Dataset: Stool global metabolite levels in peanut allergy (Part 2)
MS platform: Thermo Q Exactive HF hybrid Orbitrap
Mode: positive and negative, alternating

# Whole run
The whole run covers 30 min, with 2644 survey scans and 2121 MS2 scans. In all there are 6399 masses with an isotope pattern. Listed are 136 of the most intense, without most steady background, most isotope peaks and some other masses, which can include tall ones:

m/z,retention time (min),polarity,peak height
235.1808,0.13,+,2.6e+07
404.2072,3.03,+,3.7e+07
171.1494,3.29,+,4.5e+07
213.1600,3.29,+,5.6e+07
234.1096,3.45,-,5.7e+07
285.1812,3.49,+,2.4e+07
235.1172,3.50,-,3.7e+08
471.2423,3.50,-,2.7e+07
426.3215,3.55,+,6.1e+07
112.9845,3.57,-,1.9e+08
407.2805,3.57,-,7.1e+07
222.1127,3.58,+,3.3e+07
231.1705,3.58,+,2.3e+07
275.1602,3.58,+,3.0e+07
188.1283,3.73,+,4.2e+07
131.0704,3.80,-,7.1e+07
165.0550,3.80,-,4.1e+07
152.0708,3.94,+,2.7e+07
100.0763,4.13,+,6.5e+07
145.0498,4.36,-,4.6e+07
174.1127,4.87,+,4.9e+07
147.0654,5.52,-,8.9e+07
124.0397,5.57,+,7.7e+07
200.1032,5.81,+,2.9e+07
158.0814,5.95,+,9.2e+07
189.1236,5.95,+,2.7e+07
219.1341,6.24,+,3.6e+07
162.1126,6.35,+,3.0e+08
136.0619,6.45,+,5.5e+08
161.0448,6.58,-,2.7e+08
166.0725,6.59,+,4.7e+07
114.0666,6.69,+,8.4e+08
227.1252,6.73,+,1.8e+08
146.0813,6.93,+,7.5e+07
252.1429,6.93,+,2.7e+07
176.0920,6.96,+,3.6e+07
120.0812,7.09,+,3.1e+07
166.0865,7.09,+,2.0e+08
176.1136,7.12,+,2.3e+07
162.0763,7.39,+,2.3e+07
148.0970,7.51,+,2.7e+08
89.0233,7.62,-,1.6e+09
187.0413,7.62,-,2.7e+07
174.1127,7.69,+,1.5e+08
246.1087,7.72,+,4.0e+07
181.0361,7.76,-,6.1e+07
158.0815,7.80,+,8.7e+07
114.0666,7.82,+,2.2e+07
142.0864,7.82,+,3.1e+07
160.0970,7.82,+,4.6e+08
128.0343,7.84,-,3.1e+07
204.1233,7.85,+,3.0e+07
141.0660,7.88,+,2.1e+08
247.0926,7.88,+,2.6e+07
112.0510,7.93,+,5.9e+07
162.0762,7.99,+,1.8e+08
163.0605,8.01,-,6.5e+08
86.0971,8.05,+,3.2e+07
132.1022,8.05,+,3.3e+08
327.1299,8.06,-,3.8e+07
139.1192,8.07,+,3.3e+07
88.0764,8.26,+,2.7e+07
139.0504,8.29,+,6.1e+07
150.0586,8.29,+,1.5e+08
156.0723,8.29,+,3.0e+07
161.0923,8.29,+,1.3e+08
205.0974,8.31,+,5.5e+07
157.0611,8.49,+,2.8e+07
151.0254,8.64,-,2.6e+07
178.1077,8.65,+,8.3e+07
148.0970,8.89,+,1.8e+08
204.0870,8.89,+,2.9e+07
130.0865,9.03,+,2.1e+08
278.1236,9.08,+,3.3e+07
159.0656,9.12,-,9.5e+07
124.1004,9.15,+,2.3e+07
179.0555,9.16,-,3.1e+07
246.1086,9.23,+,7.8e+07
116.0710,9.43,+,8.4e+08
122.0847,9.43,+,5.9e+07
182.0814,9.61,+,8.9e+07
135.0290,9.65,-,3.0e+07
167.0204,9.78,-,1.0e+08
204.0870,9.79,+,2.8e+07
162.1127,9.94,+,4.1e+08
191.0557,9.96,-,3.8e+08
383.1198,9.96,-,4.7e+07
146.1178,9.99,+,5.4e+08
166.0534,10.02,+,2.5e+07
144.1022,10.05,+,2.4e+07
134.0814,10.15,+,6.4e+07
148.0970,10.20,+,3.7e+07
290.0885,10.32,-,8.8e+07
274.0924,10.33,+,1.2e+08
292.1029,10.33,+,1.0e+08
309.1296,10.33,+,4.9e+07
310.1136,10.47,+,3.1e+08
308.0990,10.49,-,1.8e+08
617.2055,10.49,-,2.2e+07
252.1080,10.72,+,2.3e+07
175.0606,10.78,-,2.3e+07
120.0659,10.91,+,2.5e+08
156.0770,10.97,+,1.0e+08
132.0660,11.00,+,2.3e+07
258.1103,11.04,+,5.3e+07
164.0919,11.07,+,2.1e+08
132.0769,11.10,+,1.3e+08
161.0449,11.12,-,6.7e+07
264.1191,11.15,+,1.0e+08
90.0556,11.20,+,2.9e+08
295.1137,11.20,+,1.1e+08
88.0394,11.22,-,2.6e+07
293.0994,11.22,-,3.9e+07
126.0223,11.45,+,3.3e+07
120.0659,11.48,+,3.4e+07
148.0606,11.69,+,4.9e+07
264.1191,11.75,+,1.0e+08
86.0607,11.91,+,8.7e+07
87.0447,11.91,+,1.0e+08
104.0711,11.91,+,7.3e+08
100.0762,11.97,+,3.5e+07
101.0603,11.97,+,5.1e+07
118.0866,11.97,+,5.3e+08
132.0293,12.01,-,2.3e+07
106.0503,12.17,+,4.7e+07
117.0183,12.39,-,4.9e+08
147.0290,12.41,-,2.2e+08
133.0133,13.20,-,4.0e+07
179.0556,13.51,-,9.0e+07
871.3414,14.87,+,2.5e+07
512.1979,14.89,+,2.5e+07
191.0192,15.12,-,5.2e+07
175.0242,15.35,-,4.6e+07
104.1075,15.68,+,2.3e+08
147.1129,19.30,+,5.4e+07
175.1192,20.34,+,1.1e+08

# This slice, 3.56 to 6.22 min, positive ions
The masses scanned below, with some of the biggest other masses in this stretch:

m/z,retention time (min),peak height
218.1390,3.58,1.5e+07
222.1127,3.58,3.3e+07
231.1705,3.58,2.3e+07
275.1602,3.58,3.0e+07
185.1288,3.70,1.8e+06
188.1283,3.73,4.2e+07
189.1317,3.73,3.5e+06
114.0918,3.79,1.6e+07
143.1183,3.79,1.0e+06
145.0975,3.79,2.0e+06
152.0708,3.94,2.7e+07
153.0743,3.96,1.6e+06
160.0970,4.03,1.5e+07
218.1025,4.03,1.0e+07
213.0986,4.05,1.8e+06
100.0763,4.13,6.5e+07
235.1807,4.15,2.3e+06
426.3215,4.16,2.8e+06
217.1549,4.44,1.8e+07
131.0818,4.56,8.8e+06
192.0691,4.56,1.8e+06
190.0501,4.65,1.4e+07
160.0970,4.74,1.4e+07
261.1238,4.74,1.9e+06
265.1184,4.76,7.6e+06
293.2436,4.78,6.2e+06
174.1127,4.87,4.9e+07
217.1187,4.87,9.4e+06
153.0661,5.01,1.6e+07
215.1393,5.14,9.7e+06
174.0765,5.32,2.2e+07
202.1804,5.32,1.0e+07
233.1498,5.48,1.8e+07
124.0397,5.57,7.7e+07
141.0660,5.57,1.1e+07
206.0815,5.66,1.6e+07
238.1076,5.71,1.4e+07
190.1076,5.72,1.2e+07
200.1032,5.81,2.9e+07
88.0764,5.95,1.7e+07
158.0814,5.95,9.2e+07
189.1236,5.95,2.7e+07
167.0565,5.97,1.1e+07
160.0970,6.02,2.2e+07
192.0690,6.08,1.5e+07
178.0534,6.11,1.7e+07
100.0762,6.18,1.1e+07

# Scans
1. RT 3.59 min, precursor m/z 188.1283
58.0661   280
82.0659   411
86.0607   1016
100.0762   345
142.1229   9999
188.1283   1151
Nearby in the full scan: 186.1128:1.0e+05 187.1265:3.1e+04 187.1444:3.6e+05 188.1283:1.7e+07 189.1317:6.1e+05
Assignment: Likely 4-methyl-2-(2-oxopropylamino)pentanoic acid, CC(=O)CNC(CC(C)C)C(=O)O or a close isomer (C9H17NO3, [M+H]+). Likely class: Carboxylic acids and derivatives.
Assigned peaks: 188.1283 C9H18NO3+ (precursor); 142.1229 C8H16NO+; 86.0607 C4H8NO+; 82.0659 C5H8N+

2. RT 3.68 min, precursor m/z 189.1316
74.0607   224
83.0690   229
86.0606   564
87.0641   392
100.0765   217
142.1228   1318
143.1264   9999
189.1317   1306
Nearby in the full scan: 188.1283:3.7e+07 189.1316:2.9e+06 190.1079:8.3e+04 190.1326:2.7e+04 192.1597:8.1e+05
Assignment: Ion formula C9H18NO3+; adduct and structure open. What was isolated is the M+1 isotope of that ion.

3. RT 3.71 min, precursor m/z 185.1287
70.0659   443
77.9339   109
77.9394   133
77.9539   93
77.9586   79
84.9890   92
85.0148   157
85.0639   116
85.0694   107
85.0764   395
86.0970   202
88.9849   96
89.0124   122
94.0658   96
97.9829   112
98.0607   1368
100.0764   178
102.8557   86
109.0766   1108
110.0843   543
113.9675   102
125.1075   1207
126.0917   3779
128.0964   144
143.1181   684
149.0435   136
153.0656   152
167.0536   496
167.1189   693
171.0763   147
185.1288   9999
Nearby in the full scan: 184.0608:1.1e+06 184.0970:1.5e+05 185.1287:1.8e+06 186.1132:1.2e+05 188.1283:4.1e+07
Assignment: Ion formula C9H17N2O2+; adduct and structure open.
Assigned peaks: 185.1288 C9H17N2O2+ (precursor); 167.1189 C9H15N2O+; 143.1181 C7H15N2O+; 126.0917 C7H12NO+; 125.1075 C7H13N2+; 109.0766 C6H9N2+; 100.0764 C5H10NO+; 98.0607 C5H8NO+; 86.0970 C5H12N+; 85.0764 C4H9N2+; 70.0659 C4H8N+

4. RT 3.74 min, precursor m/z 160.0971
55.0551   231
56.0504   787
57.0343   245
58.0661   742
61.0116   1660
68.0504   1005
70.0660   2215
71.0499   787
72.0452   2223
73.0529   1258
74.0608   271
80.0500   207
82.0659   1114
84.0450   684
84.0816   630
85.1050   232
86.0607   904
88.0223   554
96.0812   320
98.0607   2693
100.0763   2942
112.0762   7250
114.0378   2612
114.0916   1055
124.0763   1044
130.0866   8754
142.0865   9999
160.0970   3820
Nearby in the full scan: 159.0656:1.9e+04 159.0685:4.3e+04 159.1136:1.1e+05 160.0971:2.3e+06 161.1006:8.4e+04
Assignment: C7H14NO3+; most likely C7H13NO3 as [M+H]+. No structure assigned.
Assigned peaks: 160.0970 C7H14NO3+ (precursor); 142.0865 C7H12NO2+; 130.0866 C6H12NO2+; 124.0763 C7H10NO+; 114.0916 C6H12NO+; 112.0762 C6H10NO+; 100.0763 C5H10NO+; 98.0607 C5H8NO+; 86.0607 C4H8NO+; 84.0816 C5H10N+; 84.0450 C4H6NO+; 82.0659 C5H8N+; 72.0452 C3H6NO+; 71.0499 C4H7O+; 70.0660 C4H8N+; 68.0504 C4H6N+; 58.0661 C3H8N+; 56.0504 C3H6N+

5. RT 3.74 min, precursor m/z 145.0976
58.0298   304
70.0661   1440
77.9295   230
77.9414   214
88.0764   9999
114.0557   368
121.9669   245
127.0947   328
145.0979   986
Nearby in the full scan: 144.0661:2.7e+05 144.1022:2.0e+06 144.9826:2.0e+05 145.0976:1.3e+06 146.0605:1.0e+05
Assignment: Tentative composition C6H13N2O2+. The call may need more than this one scan.
Assigned peaks: 145.0979 C6H13N2O2+ (precursor); 88.0764 C4H10NO+; 70.0661 C4H8N+

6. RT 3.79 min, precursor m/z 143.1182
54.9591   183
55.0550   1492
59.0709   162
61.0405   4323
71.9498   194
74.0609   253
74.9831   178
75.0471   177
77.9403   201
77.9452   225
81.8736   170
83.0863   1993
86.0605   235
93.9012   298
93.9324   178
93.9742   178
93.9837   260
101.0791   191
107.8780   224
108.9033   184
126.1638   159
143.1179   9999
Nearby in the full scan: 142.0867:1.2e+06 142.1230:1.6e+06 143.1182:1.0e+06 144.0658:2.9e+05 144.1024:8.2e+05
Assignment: Comes out with scan 3, which has this ion among its fragments, so it may be a piece formed before the scan. Going by this scan only: Tentative composition C7H15N2O+. The call may need more than this one scan.
Assigned peaks: 143.1179 C7H15N2O+ (precursor); 86.0605 C4H8NO+; 83.0863 C6H11+; 74.0609 C3H8NO+; 55.0550 C4H7+
Possible structures for C7H14N2O [M+H]+ (probability): cyclohexylurea, NC(=O)NC1CCCCC1 (27%); not listed (73%)

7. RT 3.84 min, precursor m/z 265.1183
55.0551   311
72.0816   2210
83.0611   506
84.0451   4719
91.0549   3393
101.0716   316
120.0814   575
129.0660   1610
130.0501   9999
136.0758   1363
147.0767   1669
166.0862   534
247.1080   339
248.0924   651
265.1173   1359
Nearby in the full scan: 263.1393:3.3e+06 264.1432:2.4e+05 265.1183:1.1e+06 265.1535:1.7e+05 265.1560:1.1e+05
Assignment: Level 2: Phenylacetylglutamine | C13H16N2O4 | [M+H]+ | NC(=O)CCC(NC(=O)Cc1ccccc1)C(=O)O.
Assigned peaks: 265.1173 C13H17N2O4+ (precursor); 248.0924 C13H14NO4+; 247.1080 C13H15N2O3+; 147.0767 C5H11N2O3+ (piece *NC(CCC(N)=O)C(=O)O); 136.0758 C8H10NO+ (piece *NC(=O)Cc1ccccc1); 130.0501 C5H8NO3+ (piece *C(CCC(N)=O)C(=O)O); 129.0660 C5H9N2O2+; 101.0716 C4H9N2O+; 91.0549 C7H7+ benzyl/tropylium; 84.0451 C4H6NO+; 83.0611 C4H7N2+

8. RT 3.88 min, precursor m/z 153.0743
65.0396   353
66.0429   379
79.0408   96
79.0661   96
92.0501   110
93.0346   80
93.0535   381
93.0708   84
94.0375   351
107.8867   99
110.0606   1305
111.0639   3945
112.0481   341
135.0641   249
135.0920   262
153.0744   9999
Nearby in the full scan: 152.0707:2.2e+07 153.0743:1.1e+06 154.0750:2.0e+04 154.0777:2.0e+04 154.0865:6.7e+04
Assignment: Ion formula C8H10NO2+; adduct and structure open. What was isolated is the M+1 isotope of that ion.

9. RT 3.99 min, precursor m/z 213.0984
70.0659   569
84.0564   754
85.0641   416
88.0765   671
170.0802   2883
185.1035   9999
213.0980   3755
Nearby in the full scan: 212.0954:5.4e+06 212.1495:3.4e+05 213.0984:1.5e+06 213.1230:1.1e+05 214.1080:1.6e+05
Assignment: Likely CN(C=O)c1c(N)n(C)c(=O)n(C)c1=O (C8H12N4O3, [M+H]+). Likely class: Diazines.
Assigned peaks: 213.0980 C8H13N4O3+ (precursor); 185.1035 C7H13N4O2+; 170.0802 C6H10N4O2+•; 88.0765 C4H10NO+; 85.0641 C5H9O+; 84.0564 C3H6N3+; 70.0659 C4H8N+
Possible structures for C8H12N4O3 [M+H]+ (probability): CN(C=O)c1c(N)n(C)c(=O)n(C)c1=O (71%); not listed (29%)

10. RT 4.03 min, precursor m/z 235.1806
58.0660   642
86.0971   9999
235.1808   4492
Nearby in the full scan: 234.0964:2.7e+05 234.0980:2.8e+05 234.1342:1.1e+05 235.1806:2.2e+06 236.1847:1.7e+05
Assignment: C14H23N2O+; most likely C14H22N2O as [M+H]+. No structure assigned.
Assigned peaks: 235.1808 C14H23N2O+ (precursor); 86.0971 C5H12N+; 58.0660 C3H8N+

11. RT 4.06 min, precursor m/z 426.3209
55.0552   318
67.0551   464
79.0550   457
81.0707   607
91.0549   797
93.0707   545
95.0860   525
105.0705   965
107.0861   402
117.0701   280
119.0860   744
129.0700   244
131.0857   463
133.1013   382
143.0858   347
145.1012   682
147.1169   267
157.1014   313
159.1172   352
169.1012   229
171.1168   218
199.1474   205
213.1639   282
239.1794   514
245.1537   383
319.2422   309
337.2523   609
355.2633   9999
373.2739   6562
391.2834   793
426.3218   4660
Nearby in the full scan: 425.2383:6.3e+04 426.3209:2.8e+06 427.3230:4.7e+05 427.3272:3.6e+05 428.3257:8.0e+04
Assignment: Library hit: cholic acid; C24H40O5; [M+NH4]+; CC(CCC(=O)O)C1CCC2C3C(O)CC4CC(O)CCC4(C)C3CC(O)C12C.
Assigned peaks: 426.3218 C24H44NO5+ (precursor); 373.2739 C24H37O3+; 355.2633 C24H35O2+; 337.2523 C24H33O+; 213.1639 C16H21+; 199.1474 C15H19+; 171.1168 C13H15+; 169.1012 C13H13+; 159.1172 C12H15+; 157.1014 C12H13+; 147.1169 C11H15+; 145.1012 C11H13+; 143.0858 C11H11+; 133.1013 C10H13+; 131.0857 C10H11+; 119.0860 C9H11+; 107.0861 C8H11+; 105.0705 C8H9+; 95.0860 C7H11+; 93.0707 C7H9+; 91.0549 C7H7+; 81.0707 C6H9+; 79.0550 C6H7+; 67.0551 C5H7+; 55.0552 C4H7+

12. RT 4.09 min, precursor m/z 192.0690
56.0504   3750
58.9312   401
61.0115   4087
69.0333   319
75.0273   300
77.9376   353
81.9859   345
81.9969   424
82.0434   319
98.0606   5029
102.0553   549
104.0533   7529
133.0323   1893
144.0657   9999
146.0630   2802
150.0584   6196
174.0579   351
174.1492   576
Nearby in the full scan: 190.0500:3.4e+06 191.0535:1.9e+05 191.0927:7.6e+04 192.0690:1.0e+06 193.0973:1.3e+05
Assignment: Neutral formula C7H13NO3S ([M+H]+); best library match N-acetyl-dl-methionine, SMILES CSCCC(NC(C)=O)C(=O)O. The isomer CCCC(=O)NC(CS)C(=O)O fits about as well.
Assigned peaks: 150.0584 C5H12NO2S+; 146.0630 C6H12NOS+; 144.0657 C6H10NO3+; 133.0323 C5H9O2S+; 104.0533 C4H10NS+; 102.0553 C4H8NO2+; 98.0606 C5H8NO+; 61.0115 C2H5S+; 56.0504 C3H6N+

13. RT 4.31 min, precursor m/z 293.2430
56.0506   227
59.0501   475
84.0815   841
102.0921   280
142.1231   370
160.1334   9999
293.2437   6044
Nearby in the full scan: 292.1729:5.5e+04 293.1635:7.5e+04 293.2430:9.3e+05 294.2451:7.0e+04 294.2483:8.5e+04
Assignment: Putatively Edetol (C14H32N2O4, [M+H]+): C(C)(O)CN(CCN(CC(C)O)CC(C)O)CC(C)O.
Assigned peaks: 293.2437 C14H33N2O4+ (precursor); 160.1334 C8H18NO2+ (piece *CCN(CC(C)O)CC(C)O); 142.1231 C8H16NO+; 102.0921 C5H12NO+; 84.0815 C5H10N+; 59.0501 C3H7O+

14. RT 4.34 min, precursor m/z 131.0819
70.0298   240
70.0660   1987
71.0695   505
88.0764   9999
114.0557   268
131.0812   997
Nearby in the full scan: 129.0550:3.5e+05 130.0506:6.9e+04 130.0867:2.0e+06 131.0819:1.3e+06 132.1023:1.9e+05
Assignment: Likely morpholine-4-carboxamide, NC(=O)N1CCOCC1 (C5H10N2O2, [M+H]+).
Assigned peaks: 131.0812 C5H11N2O2+ (precursor); 88.0764 C4H10NO+; 70.0660 C4H8N+
Possible structures for C5H10N2O2 [M+H]+ (probability): morpholine-4-carboxamide, NC(=O)N1CCOCC1 (72%); not listed (28%)

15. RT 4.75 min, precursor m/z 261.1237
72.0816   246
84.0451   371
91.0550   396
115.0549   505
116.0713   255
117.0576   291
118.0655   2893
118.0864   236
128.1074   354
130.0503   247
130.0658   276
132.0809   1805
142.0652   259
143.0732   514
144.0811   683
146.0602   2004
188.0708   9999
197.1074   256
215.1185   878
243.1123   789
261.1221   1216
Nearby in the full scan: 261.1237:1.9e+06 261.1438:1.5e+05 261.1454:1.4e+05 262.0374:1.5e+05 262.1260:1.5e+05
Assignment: [M+H]+ of C14H16N2O3; a weak lead is 3-(1H-indol-3-yl)-2-(2-oxopropylamino)propanoic acid, CC(=O)CNC(Cc1c[nH]c2ccccc12)C(=O)O or something close to it.
Assigned peaks: 261.1221 C14H17N2O3+ (precursor); 243.1123 C14H15N2O2+; 215.1185 C13H15N2O+; 188.0708 C11H10NO2+; 146.0602 C9H8NO+; 144.0811 C10H10N+; 132.0809 C9H10N+; 118.0655 C8H8N+; 115.0549 C9H7+
Possible structures for C14H16N2O3 [M+H]+ (probability): 3-(1H-indol-3-yl)-2-(2-oxopropylamino)propanoic acid, CC(=O)CNC(Cc1c[nH]c2ccccc12)C(=O)O (33%); not listed (67%)

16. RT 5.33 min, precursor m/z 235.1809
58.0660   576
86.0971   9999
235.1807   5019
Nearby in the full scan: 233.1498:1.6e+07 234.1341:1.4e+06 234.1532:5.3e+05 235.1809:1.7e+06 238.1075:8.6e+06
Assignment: C14H23N2O+; most likely C14H22N2O as [M+H]+. No structure assigned.
Assigned peaks: 235.1807 C14H23N2O+ (precursor); 86.0971 C5H12N+; 58.0660 C3H8N+

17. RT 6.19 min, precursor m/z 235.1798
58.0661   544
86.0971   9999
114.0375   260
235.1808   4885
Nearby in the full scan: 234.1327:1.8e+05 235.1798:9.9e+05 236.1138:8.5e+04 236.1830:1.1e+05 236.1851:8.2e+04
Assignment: C14H23N2O+; most likely C14H22N2O as [M+H]+. No structure assigned.
Assigned peaks: 235.1808 C14H23N2O+ (precursor); 86.0971 C5H12N+; 58.0661 C3H8N+

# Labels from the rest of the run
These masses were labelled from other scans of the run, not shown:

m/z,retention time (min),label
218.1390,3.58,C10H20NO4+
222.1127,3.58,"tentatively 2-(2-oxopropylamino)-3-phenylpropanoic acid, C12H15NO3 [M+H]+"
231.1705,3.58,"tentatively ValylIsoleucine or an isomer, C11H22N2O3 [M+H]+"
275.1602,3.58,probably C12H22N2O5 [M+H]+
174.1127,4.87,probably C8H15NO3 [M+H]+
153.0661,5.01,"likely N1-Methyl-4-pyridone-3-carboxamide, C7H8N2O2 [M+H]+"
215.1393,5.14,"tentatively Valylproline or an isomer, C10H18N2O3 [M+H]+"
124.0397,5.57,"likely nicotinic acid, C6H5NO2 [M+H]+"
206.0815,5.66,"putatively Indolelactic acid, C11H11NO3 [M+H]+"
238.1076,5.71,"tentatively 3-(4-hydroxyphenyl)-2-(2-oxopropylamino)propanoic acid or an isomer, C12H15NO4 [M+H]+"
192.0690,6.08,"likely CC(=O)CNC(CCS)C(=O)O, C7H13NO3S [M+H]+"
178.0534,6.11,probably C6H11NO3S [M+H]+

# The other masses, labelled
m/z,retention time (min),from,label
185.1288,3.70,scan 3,C9H17N2O2+
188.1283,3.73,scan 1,"likely 4-methyl-2-(2-oxopropylamino)pentanoic acid or an isomer, C9H17NO3 [M+H]+"
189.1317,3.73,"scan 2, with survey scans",probably an isotope peak of 188.1283
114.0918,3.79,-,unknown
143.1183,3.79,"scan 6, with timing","C7H15N2O+, probably an in-source fragment of the molecule that gives 185.1288 (C9H17N2O2+)"
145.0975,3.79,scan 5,tentatively C6H13N2O2+
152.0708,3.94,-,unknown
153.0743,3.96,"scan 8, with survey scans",probably an isotope peak of 152.0708
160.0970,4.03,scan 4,probably C7H13NO3 [M+H]+
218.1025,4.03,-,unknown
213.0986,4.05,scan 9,"likely CN(C=O)c1c(N)n(C)c(=O)n(C)c1=O, C8H12N4O3 [M+H]+"
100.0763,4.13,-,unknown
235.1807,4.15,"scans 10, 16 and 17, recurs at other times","probably C14H22N2O [M+H]+ (perhaps background, or a peak's tail)"
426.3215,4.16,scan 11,"putatively cholic acid, C24H40O5 [M+NH4]+"
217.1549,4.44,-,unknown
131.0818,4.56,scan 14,"likely morpholine-4-carboxamide, C5H10N2O2 [M+H]+"
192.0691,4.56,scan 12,"putatively N-acetyl-dl-methionine or an isomer, C7H13NO3S [M+H]+"
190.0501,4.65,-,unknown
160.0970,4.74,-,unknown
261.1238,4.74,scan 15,"tentatively 3-(1H-indol-3-yl)-2-(2-oxopropylamino)propanoic acid or an isomer, C14H16N2O3 [M+H]+"
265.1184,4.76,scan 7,"putatively Phenylacetylglutamine, C13H16N2O4 [M+H]+"
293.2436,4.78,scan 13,"putatively Edetol, C14H32N2O4 [M+H]+, usually a lab contaminant"
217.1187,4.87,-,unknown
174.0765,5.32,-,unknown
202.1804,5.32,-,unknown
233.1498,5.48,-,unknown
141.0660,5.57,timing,probably [M+NH4]+ of the molecule that gives 124.0397 (likely nicotinic acid)
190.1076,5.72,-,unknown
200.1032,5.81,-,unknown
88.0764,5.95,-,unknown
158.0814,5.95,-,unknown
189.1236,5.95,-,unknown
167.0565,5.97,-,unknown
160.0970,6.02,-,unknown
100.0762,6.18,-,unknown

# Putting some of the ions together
- At 5.57 min, 2 masses probably come from one molecule, likely nicotinic acid (C6H5NO2): 124.0397 [M+H]+ and 141.0660 [M+NH4]+.